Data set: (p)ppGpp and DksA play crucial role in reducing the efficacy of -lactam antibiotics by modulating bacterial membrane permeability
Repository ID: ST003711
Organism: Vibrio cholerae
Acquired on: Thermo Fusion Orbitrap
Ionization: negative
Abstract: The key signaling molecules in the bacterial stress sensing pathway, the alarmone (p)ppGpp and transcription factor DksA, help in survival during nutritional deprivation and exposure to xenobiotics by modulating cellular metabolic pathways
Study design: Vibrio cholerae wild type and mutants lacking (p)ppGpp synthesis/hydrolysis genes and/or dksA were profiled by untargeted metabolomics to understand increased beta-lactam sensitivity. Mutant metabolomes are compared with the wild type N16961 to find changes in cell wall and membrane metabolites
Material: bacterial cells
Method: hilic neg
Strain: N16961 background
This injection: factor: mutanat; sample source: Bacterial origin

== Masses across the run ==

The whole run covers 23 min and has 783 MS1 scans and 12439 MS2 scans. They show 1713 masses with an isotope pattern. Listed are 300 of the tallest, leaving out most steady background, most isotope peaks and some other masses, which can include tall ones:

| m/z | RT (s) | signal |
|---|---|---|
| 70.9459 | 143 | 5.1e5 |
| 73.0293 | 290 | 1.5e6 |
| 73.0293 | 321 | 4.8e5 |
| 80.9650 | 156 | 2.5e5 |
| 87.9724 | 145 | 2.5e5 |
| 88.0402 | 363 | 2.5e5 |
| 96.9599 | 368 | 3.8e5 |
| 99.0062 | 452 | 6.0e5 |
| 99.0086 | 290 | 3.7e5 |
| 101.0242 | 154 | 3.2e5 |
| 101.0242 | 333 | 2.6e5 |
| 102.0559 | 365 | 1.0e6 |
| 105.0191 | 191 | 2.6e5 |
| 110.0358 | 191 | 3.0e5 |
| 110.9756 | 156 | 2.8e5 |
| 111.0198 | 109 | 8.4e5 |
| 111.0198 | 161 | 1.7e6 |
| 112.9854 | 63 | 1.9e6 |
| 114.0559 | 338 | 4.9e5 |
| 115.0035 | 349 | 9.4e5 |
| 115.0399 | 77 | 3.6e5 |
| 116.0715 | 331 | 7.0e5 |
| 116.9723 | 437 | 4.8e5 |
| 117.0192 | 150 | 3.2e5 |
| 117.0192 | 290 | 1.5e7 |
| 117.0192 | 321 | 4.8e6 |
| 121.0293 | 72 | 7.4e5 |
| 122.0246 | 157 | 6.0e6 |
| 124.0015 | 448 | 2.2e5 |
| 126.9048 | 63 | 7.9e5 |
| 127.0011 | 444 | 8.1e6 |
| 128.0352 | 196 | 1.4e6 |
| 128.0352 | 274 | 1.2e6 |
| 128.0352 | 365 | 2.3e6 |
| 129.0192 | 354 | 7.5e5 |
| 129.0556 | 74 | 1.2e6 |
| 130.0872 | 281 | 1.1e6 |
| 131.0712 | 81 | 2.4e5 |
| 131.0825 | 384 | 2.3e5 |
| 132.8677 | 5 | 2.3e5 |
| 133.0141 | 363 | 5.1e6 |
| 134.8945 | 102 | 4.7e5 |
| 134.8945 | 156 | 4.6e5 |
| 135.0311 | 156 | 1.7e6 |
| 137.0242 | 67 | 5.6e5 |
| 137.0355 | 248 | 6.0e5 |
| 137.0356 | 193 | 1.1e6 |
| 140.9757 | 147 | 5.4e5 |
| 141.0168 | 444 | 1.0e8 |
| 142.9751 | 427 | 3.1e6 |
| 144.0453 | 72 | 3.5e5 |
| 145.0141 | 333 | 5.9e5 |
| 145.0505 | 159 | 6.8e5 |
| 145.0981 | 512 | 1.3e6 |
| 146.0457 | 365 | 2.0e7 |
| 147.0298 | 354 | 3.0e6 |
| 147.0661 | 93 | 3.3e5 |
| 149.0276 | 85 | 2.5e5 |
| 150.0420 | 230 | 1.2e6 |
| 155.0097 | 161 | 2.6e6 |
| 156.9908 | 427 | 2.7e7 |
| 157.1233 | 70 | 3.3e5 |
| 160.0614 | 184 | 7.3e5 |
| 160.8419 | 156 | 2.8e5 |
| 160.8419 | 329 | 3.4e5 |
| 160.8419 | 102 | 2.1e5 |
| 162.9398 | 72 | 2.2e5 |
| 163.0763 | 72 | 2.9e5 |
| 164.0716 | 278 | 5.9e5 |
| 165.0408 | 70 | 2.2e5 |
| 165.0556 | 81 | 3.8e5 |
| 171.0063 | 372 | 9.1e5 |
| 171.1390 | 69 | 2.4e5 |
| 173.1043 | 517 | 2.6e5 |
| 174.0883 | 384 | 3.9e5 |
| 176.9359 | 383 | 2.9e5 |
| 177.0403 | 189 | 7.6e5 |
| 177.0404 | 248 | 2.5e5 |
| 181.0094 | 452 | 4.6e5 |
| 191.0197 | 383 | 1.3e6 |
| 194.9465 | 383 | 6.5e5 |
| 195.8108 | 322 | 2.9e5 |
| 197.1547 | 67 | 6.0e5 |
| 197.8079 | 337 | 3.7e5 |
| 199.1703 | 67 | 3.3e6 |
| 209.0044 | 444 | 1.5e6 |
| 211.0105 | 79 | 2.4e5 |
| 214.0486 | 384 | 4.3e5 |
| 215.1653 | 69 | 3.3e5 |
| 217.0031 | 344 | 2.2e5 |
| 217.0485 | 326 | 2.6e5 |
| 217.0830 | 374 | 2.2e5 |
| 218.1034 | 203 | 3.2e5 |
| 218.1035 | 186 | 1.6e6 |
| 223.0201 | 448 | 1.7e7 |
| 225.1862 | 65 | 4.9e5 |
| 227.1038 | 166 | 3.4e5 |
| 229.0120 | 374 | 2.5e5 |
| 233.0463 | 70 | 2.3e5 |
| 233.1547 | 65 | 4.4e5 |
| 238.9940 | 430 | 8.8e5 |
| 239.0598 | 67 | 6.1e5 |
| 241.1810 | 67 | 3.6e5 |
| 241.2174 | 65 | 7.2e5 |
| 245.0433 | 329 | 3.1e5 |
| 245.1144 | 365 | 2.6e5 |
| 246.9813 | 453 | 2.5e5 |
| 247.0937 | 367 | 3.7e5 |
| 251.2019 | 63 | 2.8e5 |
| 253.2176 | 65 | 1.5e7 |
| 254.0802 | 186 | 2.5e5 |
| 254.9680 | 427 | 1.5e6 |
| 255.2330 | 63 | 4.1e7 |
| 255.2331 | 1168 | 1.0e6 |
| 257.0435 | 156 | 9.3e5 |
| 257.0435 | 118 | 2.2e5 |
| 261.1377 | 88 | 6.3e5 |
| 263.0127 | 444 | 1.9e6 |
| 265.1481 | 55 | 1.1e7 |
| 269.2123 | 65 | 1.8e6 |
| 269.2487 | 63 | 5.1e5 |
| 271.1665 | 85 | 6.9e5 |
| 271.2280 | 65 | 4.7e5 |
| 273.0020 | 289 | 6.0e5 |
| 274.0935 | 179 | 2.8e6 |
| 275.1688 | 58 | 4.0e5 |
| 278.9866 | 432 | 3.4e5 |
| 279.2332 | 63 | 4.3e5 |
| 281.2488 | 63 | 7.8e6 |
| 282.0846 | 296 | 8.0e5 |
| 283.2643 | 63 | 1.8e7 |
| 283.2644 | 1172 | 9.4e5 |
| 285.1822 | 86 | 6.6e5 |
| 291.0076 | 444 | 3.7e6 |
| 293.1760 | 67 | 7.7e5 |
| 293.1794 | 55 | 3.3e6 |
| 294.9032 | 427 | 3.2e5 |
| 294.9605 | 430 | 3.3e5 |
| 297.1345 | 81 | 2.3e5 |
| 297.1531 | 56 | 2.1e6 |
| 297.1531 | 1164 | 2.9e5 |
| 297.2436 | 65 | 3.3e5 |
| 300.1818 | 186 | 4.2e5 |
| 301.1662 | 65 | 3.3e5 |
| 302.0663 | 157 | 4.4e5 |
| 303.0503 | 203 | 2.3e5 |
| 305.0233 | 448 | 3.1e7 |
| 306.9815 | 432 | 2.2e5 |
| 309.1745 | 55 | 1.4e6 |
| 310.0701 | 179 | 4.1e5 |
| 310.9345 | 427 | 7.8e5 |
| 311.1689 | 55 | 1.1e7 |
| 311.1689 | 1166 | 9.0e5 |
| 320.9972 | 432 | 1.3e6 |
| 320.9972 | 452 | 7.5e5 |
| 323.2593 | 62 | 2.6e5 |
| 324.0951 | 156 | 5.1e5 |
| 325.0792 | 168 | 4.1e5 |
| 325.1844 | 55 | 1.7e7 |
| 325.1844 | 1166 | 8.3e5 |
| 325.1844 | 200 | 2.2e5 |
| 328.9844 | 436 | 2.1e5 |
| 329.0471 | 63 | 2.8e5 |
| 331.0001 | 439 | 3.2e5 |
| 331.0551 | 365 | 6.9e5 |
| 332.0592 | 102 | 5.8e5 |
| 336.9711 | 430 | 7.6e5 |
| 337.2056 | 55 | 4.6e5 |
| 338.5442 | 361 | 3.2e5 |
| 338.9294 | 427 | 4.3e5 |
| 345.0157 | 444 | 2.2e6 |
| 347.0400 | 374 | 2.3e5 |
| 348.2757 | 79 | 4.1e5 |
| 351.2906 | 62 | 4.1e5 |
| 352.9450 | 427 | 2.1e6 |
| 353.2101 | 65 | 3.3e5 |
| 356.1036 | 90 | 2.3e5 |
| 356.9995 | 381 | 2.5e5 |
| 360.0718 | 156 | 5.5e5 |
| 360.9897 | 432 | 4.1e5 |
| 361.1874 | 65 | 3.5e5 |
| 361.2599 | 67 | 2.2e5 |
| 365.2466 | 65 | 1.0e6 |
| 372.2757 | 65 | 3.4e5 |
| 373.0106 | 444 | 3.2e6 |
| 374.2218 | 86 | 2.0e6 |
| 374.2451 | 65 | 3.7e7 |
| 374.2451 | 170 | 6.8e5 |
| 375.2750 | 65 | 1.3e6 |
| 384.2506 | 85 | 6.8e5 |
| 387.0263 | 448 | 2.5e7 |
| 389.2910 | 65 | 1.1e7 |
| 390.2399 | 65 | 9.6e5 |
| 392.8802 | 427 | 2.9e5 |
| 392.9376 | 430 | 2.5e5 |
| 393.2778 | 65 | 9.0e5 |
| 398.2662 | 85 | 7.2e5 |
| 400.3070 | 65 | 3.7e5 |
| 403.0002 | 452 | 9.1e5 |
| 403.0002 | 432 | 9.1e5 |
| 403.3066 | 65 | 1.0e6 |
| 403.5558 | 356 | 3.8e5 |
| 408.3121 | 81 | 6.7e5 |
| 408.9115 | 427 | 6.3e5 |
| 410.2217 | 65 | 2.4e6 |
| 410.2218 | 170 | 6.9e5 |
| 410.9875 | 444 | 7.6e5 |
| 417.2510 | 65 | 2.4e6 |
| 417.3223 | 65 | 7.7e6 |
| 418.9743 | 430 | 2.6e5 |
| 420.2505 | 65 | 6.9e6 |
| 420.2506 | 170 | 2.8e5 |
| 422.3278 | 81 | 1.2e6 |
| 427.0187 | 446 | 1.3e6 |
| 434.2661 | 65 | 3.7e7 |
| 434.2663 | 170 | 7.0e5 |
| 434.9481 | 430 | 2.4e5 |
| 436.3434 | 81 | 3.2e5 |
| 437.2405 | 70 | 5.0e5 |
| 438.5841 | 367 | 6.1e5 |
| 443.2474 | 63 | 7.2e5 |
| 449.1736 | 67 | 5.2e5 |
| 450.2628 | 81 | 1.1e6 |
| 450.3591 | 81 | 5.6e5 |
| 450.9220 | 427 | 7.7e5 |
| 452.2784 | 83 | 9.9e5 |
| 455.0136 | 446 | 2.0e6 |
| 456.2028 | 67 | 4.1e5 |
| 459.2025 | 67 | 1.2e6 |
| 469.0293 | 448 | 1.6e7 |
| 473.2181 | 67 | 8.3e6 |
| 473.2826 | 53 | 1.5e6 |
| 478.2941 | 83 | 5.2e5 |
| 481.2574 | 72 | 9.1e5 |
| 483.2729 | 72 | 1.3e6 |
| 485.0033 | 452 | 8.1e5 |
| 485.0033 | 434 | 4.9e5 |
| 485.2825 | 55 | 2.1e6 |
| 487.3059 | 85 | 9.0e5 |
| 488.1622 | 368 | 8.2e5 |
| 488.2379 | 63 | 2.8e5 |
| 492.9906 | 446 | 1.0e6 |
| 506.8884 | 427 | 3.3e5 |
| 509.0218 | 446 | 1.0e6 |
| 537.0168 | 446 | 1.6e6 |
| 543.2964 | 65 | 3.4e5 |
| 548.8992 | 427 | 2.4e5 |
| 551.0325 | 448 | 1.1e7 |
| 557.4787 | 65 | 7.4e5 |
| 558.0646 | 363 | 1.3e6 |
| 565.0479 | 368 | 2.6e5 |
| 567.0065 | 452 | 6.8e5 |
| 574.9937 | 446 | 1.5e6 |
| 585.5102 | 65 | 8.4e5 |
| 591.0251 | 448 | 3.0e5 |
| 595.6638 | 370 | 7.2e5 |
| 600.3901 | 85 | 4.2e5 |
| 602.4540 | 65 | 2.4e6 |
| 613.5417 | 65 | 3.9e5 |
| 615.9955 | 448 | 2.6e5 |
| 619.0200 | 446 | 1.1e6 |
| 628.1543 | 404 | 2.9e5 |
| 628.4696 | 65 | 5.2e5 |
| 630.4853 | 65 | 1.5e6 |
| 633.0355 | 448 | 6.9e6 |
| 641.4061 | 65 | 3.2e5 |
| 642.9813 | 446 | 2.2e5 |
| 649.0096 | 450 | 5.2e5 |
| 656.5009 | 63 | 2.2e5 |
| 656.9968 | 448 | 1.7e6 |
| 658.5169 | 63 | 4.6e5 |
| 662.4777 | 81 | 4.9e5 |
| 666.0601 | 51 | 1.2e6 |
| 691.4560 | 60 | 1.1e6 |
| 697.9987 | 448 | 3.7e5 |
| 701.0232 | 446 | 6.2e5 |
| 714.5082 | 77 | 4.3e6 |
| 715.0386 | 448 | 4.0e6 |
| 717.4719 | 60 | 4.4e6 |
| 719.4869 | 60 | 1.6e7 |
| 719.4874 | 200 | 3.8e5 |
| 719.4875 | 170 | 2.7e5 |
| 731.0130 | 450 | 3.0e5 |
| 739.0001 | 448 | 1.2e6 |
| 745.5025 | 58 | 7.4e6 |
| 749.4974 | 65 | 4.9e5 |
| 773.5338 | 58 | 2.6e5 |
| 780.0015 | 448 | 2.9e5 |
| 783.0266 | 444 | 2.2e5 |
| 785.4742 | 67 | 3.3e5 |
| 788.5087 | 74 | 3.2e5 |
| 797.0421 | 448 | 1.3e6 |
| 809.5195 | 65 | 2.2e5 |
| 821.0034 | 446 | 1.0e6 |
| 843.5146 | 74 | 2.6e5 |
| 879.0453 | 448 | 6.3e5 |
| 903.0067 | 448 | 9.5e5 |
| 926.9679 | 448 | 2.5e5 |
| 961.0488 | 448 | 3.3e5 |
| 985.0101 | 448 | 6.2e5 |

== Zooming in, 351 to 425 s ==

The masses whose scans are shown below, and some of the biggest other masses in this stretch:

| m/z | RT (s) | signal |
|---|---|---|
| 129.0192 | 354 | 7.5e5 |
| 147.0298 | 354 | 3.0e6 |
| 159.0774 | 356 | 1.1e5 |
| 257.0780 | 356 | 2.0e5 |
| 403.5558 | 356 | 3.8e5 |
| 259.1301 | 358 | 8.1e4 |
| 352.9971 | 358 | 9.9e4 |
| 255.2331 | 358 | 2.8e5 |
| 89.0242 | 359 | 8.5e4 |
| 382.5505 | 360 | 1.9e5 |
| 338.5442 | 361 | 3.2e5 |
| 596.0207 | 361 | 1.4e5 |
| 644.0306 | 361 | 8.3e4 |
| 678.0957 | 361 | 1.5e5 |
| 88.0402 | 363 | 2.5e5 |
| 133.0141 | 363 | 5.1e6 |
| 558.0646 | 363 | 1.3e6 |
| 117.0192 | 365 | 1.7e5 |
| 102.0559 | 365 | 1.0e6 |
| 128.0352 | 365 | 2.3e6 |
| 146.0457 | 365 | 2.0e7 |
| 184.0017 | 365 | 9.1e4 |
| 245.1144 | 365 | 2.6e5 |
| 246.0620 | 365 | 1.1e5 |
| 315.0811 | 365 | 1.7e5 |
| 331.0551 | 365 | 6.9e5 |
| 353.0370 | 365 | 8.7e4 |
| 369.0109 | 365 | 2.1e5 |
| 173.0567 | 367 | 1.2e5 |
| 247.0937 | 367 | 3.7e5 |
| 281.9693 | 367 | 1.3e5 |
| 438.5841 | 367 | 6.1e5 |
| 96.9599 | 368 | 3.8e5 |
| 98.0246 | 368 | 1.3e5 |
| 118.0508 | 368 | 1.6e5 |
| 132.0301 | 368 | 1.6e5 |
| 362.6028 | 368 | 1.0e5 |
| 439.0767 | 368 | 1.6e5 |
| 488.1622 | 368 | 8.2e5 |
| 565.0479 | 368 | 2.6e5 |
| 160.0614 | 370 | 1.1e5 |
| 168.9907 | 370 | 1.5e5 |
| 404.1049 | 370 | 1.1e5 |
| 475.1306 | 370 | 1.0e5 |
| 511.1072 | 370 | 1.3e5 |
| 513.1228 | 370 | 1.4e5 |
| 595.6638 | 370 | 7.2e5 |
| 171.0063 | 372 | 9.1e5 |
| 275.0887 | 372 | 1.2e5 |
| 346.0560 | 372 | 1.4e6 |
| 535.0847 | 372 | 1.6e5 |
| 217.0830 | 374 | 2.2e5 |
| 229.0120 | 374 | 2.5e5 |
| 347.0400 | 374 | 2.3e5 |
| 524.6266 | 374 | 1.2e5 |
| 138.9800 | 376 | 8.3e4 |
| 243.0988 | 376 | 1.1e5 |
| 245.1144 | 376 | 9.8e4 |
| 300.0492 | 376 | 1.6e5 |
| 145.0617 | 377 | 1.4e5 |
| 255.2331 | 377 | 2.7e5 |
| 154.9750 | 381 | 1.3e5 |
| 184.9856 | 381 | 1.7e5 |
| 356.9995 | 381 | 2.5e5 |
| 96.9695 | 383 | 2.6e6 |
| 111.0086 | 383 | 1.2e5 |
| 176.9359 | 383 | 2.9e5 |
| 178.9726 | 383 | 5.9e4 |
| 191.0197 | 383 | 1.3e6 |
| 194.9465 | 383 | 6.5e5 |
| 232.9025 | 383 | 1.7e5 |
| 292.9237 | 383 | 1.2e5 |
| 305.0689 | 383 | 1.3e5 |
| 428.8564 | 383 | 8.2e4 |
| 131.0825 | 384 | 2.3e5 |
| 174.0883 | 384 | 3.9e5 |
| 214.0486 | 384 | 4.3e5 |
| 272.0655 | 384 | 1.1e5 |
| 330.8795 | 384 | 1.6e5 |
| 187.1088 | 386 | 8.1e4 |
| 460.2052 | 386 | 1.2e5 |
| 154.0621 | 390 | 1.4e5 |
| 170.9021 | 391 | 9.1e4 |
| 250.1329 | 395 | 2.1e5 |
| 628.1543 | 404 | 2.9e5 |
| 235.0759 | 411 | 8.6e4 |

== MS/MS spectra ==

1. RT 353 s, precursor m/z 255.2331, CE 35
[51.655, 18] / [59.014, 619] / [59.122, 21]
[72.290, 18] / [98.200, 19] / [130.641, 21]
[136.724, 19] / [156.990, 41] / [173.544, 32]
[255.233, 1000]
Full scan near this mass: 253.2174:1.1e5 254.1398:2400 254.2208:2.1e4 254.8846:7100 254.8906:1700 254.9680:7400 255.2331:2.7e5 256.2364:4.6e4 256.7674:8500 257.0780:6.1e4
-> C16H31O2-; most likely C16H32O2 as [M-H]-. No structure assigned. Confidence 0.94.

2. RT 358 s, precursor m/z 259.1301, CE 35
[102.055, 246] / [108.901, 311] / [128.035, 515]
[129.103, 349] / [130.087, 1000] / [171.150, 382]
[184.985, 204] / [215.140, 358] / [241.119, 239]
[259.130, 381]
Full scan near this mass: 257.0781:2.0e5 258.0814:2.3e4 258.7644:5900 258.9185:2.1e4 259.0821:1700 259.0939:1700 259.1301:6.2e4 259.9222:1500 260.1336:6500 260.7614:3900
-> Precursor loses H2O to 241.119, CO2 to 215.140, C5H7NO3 to 130.087. Fragment formulas: 215.140 C10H19N2O3-, 171.150 C9H19N2O-, 130.087 C6H12NO2-, 128.035 C5H6NO3-. [M-H]- of C11H20N2O5; a weak lead is Leu-Glu, CC(C)CC(N)C(=O)NC(CCC(=O)O)C(=O)O or something close to it. Confidence 0.66.
Structure candidates for C11H20N2O5 [M-H]-, most likely first: Leu-Glu, CC(C)CC(N)C(=O)NC(CCC(=O)O)C(=O)O, p=10% | Isoleucylglutamate, CCC(C)C(N)C(=O)NC(CCC(=O)O)C(=O)O, p=7% | none of these, p=83%

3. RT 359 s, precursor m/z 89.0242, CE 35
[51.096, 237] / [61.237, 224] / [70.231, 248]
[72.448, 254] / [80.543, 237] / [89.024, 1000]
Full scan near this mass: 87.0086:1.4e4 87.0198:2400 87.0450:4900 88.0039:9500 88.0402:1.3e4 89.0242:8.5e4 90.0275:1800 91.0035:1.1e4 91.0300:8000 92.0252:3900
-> Best ion formula, uncertain: C3H5O3-. This scan alone may not settle the call.

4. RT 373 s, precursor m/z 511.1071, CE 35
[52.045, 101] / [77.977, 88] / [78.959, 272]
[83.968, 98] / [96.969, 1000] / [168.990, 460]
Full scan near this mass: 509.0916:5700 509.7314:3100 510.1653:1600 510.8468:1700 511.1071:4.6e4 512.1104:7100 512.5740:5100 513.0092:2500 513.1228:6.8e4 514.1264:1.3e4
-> Fragment formulas: 168.990 C3H6O6P-, 96.969 H2O4P-, 78.959 O3P-. C15H28O17P-; most likely C15H29O17P as [M-H]-. No structure assigned. Confidence 0.75.

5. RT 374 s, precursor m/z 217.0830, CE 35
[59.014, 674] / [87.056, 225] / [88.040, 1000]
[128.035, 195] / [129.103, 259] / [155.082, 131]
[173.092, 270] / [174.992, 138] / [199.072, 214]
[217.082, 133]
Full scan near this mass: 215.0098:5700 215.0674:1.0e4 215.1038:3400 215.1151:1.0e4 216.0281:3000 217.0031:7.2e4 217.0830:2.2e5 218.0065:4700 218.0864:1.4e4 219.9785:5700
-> Assigned product ions: 173.092 C7H13N2O3-, 129.103 C6H13N2O-, 88.040 C3H6NO2-, 59.014 C2H3O2-. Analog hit: Val-Glu | CC(C)C(N)C(=O)NC(CCC(=O)O)C(=O)O | [M-H]- | delta -28.0313 | -C2H4. Ion C8H13N2O5-, neutral C8H14N2O5. The link is tentative.

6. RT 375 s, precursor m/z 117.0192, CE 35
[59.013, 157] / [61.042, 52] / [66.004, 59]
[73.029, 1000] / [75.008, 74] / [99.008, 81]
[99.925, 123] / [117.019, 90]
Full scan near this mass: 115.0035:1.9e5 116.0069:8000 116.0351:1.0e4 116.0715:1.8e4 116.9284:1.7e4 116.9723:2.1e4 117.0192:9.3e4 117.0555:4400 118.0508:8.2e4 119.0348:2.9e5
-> Assigned ions: 73.029 C3H5O2-, 59.013 C2H3O2-. Ion formula C4H5O4-; adduct and structure open. Possibly formed in the source. Confidence 1.00.

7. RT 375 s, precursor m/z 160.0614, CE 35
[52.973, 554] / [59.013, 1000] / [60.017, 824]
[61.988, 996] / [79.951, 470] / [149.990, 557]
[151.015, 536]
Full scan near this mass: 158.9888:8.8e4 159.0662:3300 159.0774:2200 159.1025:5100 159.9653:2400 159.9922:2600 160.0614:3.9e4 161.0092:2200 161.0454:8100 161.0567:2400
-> Best ion formula, uncertain: C6H10NO4-. Some main peaks are unassigned, so the spectrum may be mixed.

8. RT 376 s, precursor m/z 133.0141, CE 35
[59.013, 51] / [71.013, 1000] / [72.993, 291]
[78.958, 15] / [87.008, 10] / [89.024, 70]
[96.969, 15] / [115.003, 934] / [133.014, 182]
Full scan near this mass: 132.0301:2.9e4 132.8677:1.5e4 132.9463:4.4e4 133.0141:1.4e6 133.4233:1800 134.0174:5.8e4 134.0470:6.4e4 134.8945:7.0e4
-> Fragment formulas: 115.003 C4H3O4-, 72.993 C2HO3-, 71.013 C3H3O2-. Ion formula C4H5O5-; adduct and structure open. Confidence 1.00.

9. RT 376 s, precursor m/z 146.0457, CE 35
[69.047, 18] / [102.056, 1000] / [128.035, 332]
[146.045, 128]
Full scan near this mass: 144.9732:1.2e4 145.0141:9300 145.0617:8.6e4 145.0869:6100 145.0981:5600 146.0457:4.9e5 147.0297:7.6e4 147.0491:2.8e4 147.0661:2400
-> Assigned ions: 128.035 C5H6NO3-, 102.056 C4H8NO2-. C5H9NO4, seen as [M-H]-; assigned to glutamic acid, NC(CCC(=O)O)C(=O)O. Confidence 0.94.
Structure candidates for C5H9NO4 [M-H]-, most likely first: glutamic acid, NC(CCC(=O)O)C(=O)O, p=94% | none of these, p=6%

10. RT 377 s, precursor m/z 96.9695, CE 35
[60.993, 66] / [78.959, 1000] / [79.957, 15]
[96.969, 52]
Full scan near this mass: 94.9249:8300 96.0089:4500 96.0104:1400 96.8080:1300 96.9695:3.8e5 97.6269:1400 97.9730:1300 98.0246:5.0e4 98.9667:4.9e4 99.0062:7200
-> Ion formula H2O4P-; adduct and structure open. Possibly formed in the source. Confidence 0.94.

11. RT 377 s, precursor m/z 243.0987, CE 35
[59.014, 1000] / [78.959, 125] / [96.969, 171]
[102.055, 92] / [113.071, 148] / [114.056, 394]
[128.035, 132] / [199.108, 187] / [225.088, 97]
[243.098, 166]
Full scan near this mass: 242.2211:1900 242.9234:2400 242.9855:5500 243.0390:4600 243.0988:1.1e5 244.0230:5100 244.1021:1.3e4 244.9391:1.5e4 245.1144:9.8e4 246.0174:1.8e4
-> C10H15N2O5-; most likely C10H16N2O5 as [M-H]-. No structure assigned. Confidence 0.85.
Structure candidates for C10H16N2O5 [M-H]-, most likely first: Prolylglutamic acid, O=C(O)CCC(NC(=O)C1CCCN1)C(=O)O, p=17% | Glu-Pro, NC(CCC(=O)O)C(=O)N1CCCC1C(=O)O, p=4% | none of these, p=79%

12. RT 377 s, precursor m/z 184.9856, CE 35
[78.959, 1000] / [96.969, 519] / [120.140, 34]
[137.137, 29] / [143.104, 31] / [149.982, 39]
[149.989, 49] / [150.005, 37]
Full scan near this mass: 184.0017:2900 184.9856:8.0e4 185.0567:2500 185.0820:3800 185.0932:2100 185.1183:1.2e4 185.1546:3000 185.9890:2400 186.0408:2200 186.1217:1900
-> Fragment formulas: 96.969 H2O4P-, 78.959 O3P-. Ion formula C3H6O7P-; adduct and structure open. Confidence 1.00.

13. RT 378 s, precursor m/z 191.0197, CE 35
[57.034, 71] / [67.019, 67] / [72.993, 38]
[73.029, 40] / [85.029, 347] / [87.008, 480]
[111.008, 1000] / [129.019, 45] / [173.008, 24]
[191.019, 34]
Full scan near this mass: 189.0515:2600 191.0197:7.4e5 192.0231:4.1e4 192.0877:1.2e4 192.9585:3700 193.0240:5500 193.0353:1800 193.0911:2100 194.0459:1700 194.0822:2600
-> Assigned product ions: 111.008 C5H3O3-, 87.008 C3H3O3-. C6H8O7, seen as [M-H]-. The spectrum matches Citric acid, O=C(O)C(O)(CC(=O)O)CC(=O)O (MSI level 2).

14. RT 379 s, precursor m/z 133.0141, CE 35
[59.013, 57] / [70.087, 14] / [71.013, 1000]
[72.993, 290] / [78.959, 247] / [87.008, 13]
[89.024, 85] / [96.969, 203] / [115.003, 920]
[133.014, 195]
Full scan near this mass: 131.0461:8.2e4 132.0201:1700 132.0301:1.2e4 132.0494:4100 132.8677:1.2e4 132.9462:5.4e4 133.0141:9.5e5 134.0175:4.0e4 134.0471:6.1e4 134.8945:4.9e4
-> Peaks explained: 115.003 C4H3O4-, 89.024 C3H5O3-, 72.993 C2HO3-, 71.013 C3H3O2-, 59.013 C2H3O2-. Ion formula C4H5O5-; adduct and structure open. Confidence 1.00.

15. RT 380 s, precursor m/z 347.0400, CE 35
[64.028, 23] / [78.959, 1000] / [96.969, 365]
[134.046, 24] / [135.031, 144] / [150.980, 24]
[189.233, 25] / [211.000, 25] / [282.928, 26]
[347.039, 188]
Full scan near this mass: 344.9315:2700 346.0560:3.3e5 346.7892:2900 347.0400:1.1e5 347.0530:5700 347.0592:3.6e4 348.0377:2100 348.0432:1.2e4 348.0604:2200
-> Assigned ions: 211.000 C5H8O7P-, 150.980 C3H4O5P-, 135.031 C5H3N4O-, 96.969 H2O4P-, 78.959 O3P-. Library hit: Inosine-5'-monophosphate; C10H13N4O8P; [M-H]-; C(OP(=O)(O)O)C1OC(n2cnc3c(=O)[nH]cnc32)C(O)C1O.

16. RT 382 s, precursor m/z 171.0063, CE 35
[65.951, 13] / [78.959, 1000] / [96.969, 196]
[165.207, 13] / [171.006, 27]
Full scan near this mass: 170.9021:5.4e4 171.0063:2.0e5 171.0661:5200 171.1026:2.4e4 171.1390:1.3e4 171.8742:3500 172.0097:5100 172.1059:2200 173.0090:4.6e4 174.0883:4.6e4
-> Assigned ions: 96.969 H2O4P-, 78.959 O3P-. Ion formula C3H8O6P-; adduct and structure open. Confidence 0.99.

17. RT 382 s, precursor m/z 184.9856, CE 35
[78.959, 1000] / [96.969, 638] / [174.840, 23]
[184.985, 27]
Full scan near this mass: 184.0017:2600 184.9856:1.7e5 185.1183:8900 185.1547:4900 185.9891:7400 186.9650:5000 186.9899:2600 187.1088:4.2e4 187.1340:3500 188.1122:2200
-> Fragment formulas: 96.969 H2O4P-, 78.959 O3P-. Ion formula C3H6O7P-; adduct and structure open. Confidence 1.00.

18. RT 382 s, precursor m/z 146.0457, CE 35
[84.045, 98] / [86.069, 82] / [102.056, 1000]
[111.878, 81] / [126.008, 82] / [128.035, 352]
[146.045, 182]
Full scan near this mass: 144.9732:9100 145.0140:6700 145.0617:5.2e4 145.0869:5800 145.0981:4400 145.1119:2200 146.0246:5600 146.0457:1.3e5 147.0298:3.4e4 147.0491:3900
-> Assigned ions: 128.035 C5H6NO3-, 102.056 C4H8NO2-, 84.045 C4H6NO-. C5H9NO4, seen as [M-H]-; assigned to glutamic acid, NC(CCC(=O)O)C(=O)O. Confidence 0.94.
Structure candidates for C5H9NO4 [M-H]-, most likely first: glutamic acid, NC(CCC(=O)O)C(=O)O, p=94% | none of these, p=6%

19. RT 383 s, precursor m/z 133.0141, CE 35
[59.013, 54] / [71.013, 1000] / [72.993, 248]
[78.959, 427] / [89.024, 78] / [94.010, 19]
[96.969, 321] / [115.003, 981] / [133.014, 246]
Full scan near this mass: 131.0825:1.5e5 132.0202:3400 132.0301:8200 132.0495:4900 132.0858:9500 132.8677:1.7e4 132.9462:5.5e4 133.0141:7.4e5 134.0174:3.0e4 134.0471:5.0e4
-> Peaks explained: 115.003 C4H3O4-, 89.024 C3H5O3-, 72.993 C2HO3-, 71.013 C3H3O2-, 59.013 C2H3O2-. Ion formula C4H5O5-; adduct and structure open. Confidence 1.00.

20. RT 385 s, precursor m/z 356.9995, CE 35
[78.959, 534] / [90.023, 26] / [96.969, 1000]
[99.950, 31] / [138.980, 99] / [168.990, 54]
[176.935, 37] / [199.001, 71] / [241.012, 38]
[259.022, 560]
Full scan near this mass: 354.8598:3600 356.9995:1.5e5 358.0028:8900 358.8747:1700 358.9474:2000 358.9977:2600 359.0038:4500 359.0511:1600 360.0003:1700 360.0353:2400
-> Assigned ions: 259.022 C6H12O9P-, 96.969 H2O4P-. Ion formula C6H15O13P2-; adduct and structure open. Confidence 0.99.

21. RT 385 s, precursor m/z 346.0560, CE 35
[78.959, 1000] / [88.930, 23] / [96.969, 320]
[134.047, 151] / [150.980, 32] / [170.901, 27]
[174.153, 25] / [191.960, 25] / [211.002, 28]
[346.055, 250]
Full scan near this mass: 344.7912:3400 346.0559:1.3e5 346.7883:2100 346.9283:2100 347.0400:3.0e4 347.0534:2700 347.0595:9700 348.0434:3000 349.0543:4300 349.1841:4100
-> Peaks explained: 96.969 H2O4P-, 78.959 O3P-. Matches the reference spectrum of adenosine 5'-monophosphate. Formula C10H14N5O7P, ion [M-H]-, structure Nc1ncnc2c1ncn2C1OC(COP(=O)(O)O)C(O)C1O. Alternative with the same formula: 3'-AMP (Nc1ncnc2c1ncn2C1OC(CO)C(OP(=O)(O)O)C1O).

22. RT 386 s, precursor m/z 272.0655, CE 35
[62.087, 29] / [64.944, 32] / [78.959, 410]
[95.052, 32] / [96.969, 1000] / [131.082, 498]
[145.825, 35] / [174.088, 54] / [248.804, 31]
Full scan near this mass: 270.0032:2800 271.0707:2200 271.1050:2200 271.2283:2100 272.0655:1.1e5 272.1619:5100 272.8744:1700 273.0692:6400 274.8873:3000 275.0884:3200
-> Tentative formulas, best first: C6H15N3O7P- 0.27. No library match.

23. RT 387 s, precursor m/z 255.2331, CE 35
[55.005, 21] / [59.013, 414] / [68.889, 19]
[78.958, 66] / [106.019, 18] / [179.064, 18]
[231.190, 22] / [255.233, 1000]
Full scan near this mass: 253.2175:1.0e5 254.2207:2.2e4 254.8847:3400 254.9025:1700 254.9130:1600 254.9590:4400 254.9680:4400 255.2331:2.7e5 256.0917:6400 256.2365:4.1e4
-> Ion formula C16H31O2-; adduct and structure open. Confidence 0.94.

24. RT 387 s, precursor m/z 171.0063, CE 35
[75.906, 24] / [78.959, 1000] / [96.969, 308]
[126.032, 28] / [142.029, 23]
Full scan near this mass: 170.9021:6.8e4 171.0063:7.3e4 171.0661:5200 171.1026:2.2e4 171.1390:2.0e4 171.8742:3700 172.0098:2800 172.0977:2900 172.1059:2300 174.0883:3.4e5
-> Assigned product ions: 96.969 H2O4P-, 78.959 O3P-. Ion formula C3H8O6P-; adduct and structure open. Confidence 0.99.

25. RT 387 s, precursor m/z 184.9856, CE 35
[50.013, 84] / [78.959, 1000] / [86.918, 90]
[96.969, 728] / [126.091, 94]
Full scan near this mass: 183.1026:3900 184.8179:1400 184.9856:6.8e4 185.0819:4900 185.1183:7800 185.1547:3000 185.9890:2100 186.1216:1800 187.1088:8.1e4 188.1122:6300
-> Assigned ions: 96.969 H2O4P-, 78.959 O3P-. Ion formula C3H6O7P-; adduct and structure open. Confidence 1.00.

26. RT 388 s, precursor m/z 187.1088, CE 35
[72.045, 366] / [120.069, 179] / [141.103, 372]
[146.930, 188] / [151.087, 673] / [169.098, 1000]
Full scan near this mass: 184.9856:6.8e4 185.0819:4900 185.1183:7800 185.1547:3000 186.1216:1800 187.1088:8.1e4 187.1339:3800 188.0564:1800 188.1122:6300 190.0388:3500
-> Fragment formulas: 169.098 C8H13N2O2-, 151.087 C8H11N2O-. Ion formula C8H15N2O3-; adduct and structure open. Confidence 1.00.

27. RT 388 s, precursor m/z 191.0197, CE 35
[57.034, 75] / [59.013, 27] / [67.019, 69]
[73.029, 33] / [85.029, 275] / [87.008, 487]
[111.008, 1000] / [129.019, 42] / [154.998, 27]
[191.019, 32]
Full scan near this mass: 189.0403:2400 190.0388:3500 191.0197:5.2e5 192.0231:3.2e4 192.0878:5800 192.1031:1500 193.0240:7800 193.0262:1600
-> Assigned product ions: 111.008 C5H3O3-, 87.008 C3H3O3-. [M-H]-, C6H8O7, O=C(O)CC(O)(CC(=O)O)C(=O)O, Citric acid [level 2]

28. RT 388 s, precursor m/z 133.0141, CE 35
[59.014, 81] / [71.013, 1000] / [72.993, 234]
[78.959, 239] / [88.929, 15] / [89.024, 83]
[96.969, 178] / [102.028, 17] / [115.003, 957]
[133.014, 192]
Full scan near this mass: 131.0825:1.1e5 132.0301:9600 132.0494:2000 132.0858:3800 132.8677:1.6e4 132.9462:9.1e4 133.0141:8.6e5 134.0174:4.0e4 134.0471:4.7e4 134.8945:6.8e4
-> Peaks explained: 115.003 C4H3O4-, 71.013 C3H3O2-. Ion formula C4H5O5-; adduct and structure open. Confidence 1.00.

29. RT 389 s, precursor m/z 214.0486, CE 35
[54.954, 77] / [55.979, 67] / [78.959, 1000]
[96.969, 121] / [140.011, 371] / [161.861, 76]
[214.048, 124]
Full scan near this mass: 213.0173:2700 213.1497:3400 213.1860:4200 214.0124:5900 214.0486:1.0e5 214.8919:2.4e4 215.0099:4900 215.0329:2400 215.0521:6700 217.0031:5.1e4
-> Assigned product ions: 140.011 C2H7NO4P-, 78.959 O3P-. Ion formula C5H13NO6P-; adduct and structure open. Confidence 1.00.

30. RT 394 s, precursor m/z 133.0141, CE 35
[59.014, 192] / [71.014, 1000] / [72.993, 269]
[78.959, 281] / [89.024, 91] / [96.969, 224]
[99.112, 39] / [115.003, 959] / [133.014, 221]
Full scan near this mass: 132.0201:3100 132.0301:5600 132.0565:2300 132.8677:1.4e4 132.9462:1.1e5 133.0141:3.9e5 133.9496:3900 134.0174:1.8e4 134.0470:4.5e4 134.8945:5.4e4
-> Assigned ions: 115.003 C4H3O4-, 72.993 C2HO3-, 71.014 C3H3O2-, 59.014 C2H3O2-. [M-H]-, C4H6O5, O=C(O)CC(O)C(=O)O, Malic acid [level 2]

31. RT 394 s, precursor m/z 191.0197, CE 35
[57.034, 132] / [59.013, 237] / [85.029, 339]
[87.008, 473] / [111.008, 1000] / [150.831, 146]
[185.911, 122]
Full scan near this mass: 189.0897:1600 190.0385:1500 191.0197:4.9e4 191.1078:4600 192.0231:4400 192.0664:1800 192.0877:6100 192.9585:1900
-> Fragment formulas: 111.008 C5H3O3-, 87.008 C3H3O3-, 85.029 C4H5O2-. Putatively Citric acid (C6H8O7, [M-H]-): O=C(O)CC(O)(CC(=O)O)C(=O)O

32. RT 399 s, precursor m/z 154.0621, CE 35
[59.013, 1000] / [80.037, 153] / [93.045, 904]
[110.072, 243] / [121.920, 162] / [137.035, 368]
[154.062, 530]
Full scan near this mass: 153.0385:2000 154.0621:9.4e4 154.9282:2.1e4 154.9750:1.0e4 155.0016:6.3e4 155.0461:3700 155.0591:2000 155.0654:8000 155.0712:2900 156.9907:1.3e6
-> Assigned product ions: 137.035 C6H5N2O2-, 110.072 C5H8N3-, 93.045 C5H5N2-, 59.013 C2H3O2-. C6H9N3O2, seen as [M-H]-; assigned to histidine, NC(Cc1c[nH]cn1)C(=O)O. Confidence 0.90.
Structure candidates for C6H9N3O2 [M-H]-, most likely first: histidine, NC(Cc1c[nH]cn1)C(=O)O, p=90% | none of these, p=10%

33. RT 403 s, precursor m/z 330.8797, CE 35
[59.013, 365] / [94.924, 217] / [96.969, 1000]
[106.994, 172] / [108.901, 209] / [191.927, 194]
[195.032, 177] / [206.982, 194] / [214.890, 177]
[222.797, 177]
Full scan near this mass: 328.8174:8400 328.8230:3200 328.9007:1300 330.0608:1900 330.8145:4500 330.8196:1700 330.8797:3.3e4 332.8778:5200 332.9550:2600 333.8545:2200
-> Likely inorganic or metal-containing ion. Confidence 0.65.

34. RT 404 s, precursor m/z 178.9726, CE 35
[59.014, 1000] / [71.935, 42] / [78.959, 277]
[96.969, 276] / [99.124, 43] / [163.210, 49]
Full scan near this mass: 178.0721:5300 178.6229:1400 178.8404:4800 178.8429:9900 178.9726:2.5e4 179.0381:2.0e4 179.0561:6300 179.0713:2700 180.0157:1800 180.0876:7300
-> Likely salt cluster ion: C2H5O6PNa-. Confidence 0.96. The spectrum may be mixed.

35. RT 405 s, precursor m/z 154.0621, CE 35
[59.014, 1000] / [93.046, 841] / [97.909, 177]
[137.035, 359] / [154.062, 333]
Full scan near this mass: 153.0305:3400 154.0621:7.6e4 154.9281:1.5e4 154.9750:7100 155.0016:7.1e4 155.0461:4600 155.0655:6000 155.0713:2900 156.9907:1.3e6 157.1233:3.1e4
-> Fragments: 137.035 C6H5N2O2-, 93.046 C5H5N2-, 59.014 C2H3O2-. C6H9N3O2, seen as [M-H]-; assigned to histidine, NC(Cc1c[nH]cn1)C(=O)O. Confidence 0.92.
Structure candidates for C6H9N3O2 [M-H]-, most likely first: histidine, NC(Cc1c[nH]cn1)C(=O)O, p=92% | none of these, p=8%

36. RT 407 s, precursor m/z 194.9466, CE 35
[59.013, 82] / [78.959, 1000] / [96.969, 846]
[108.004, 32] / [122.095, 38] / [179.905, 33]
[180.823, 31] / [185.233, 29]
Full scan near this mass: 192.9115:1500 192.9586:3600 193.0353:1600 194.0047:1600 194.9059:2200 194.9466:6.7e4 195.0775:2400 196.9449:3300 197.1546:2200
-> Precursor loses H3PO4 to 96.969. Likely salt cluster ion: C2H5O6PK-. Confidence 0.93.

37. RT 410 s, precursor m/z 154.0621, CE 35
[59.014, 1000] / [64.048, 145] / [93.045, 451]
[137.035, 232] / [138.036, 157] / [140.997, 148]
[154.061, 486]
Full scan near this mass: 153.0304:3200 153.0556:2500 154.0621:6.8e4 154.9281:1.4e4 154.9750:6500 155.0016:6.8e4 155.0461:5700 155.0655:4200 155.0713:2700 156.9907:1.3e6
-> Fragments: 137.035 C6H5N2O2-, 93.045 C5H5N2-, 59.014 C2H3O2-. C6H9N3O2, seen as [M-H]-; assigned to histidine, NC(Cc1c[nH]cn1)C(=O)O. Confidence 0.91.
Structure candidates for C6H9N3O2 [M-H]-, most likely first: histidine, NC(Cc1c[nH]cn1)C(=O)O, p=91% | none of these, p=9%

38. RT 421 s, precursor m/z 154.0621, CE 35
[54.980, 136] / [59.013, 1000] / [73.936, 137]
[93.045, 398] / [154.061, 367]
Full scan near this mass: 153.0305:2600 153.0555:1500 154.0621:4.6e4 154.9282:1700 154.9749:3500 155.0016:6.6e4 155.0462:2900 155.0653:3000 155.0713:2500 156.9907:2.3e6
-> C6H8N3O2-; most likely C6H9N3O2 as [M-H]-. No structure assigned. Confidence 0.97.
Structure candidates for C6H9N3O2 [M-H]-, most likely first: histidine, NC(Cc1c[nH]cn1)C(=O)O, p=26% | none of these, p=74%

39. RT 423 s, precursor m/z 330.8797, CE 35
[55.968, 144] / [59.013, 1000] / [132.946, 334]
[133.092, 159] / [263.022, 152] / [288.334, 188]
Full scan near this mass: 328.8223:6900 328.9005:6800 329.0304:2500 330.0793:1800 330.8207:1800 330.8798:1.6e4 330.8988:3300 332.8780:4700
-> Likely inorganic or metal-containing ion. This scan alone may not settle the call. Confidence 0.78.

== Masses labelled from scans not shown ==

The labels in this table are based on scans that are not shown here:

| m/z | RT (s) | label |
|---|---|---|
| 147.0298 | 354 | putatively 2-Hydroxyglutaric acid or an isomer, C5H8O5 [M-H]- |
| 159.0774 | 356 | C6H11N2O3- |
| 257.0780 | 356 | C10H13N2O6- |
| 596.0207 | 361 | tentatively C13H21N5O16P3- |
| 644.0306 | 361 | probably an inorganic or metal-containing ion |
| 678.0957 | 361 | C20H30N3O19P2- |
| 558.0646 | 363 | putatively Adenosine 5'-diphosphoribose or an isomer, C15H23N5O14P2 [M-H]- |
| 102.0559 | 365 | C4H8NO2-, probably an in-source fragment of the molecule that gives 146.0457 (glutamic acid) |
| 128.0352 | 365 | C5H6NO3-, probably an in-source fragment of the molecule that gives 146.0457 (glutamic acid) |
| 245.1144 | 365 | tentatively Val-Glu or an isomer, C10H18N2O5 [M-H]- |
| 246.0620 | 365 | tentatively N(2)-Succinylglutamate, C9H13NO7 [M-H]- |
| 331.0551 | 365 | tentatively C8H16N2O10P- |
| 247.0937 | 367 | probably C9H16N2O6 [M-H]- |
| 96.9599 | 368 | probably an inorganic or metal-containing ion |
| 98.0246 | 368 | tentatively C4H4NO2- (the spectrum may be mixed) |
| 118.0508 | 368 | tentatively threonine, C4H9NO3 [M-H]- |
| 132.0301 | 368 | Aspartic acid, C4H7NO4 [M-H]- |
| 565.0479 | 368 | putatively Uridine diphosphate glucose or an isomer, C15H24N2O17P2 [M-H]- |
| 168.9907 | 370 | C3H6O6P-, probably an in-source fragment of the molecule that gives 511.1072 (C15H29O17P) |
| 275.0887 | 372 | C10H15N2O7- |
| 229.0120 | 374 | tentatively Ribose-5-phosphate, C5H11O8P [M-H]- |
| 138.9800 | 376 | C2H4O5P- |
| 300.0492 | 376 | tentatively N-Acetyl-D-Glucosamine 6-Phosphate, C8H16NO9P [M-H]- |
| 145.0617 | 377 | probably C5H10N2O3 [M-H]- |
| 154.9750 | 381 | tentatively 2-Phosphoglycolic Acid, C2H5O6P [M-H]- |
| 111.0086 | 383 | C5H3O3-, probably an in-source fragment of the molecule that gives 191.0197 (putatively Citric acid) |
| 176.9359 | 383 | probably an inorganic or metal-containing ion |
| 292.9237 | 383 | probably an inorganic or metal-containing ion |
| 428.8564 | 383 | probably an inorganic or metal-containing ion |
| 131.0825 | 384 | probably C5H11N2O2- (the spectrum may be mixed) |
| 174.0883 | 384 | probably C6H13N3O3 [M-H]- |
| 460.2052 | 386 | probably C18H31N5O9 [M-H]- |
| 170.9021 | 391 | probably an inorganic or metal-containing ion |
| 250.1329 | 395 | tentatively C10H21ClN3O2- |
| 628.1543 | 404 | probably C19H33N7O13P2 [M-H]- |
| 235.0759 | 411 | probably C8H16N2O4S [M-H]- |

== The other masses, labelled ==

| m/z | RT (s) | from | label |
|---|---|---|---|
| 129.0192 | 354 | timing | probably [M-H-H2O]- of the molecule that gives 147.0298 (putatively 2-Hydroxyglutaric acid or an isomer) |
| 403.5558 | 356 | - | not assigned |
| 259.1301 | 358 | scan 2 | tentatively Leu-Glu or an isomer, C11H20N2O5 [M-H]- |
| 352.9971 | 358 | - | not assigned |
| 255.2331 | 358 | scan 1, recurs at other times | probably C16H32O2 [M-H]- (perhaps background, or a peak's tail) |
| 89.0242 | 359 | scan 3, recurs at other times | tentatively C3H5O3- (perhaps background, or a peak's tail) |
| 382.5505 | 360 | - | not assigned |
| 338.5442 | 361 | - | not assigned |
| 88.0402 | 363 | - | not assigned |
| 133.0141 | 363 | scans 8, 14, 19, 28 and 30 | putatively Malic acid, C4H6O5 [M-H]- |
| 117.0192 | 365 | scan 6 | C4H5O4- |
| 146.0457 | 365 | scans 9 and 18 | glutamic acid, C5H9NO4 [M-H]- |
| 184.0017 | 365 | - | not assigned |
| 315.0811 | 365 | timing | probably [2M+Na-2H]- of the molecule that gives 146.0457 (glutamic acid) |
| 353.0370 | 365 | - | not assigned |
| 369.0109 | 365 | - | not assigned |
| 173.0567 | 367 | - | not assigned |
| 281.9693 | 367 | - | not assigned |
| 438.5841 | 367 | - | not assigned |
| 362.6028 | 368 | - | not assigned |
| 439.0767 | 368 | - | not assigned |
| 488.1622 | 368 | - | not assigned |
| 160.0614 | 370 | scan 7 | tentatively C6H10NO4- (the spectrum may be mixed) |
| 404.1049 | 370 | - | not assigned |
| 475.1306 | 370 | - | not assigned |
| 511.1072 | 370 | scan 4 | probably C15H29O17P [M-H]- |
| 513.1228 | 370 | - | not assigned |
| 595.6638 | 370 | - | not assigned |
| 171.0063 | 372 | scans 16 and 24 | C3H8O6P- |
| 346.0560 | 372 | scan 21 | putatively adenosine 5'-monophosphate or an isomer, C10H14N5O7P [M-H]- |
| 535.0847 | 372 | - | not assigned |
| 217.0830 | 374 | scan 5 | probably C8H14N2O5 [M-H]- |
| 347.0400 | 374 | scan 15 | putatively Inosine-5'-monophosphate, C10H13N4O8P [M-H]- |
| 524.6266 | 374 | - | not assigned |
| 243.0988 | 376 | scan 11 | probably C10H16N2O5 [M-H]- |
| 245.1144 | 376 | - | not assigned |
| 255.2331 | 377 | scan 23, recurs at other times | C16H31O2- (perhaps background, or a peak's tail) |
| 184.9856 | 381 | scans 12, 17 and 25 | C3H6O7P- |
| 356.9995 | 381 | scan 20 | C6H15O13P2- |
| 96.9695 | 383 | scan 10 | probably H2O4P- |
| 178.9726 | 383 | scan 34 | probably a salt cluster ion |
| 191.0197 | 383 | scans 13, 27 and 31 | putatively Citric acid, C6H8O7 [M-H]- |
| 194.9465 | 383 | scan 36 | probably a salt cluster ion |
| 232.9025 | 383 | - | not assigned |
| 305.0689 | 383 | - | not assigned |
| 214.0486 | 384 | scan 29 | C5H13NO6P- |
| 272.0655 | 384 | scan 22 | not assigned |
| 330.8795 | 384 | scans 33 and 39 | probably an inorganic or metal-containing ion |
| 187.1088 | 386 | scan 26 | C8H15N2O3- |
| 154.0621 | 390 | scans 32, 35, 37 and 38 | histidine, C6H9N3O2 [M-H]- |

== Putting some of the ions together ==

- At 354 s, 2 masses probably come from one molecule, putatively 2-Hydroxyglutaric acid or an isomer (C5H8O5): 147.0298 [M-H]- and 129.0192 [M-H-H2O]-.
- At 365 s, 4 masses probably come from one molecule, glutamic acid (C5H9NO4): 146.0457 [M-H]-, 315.0811 [2M+Na-2H]-, 102.0559 fragment and 128.0352 fragment.
- At 370 s, 2 masses probably come from one molecule, C15H29O17P: 511.1072 [M-H]- and 168.9907 fragment.
- At 383 s, 2 masses probably come from one molecule, putatively Citric acid (C6H8O7): 191.0197 [M-H]- and 111.0086 fragment.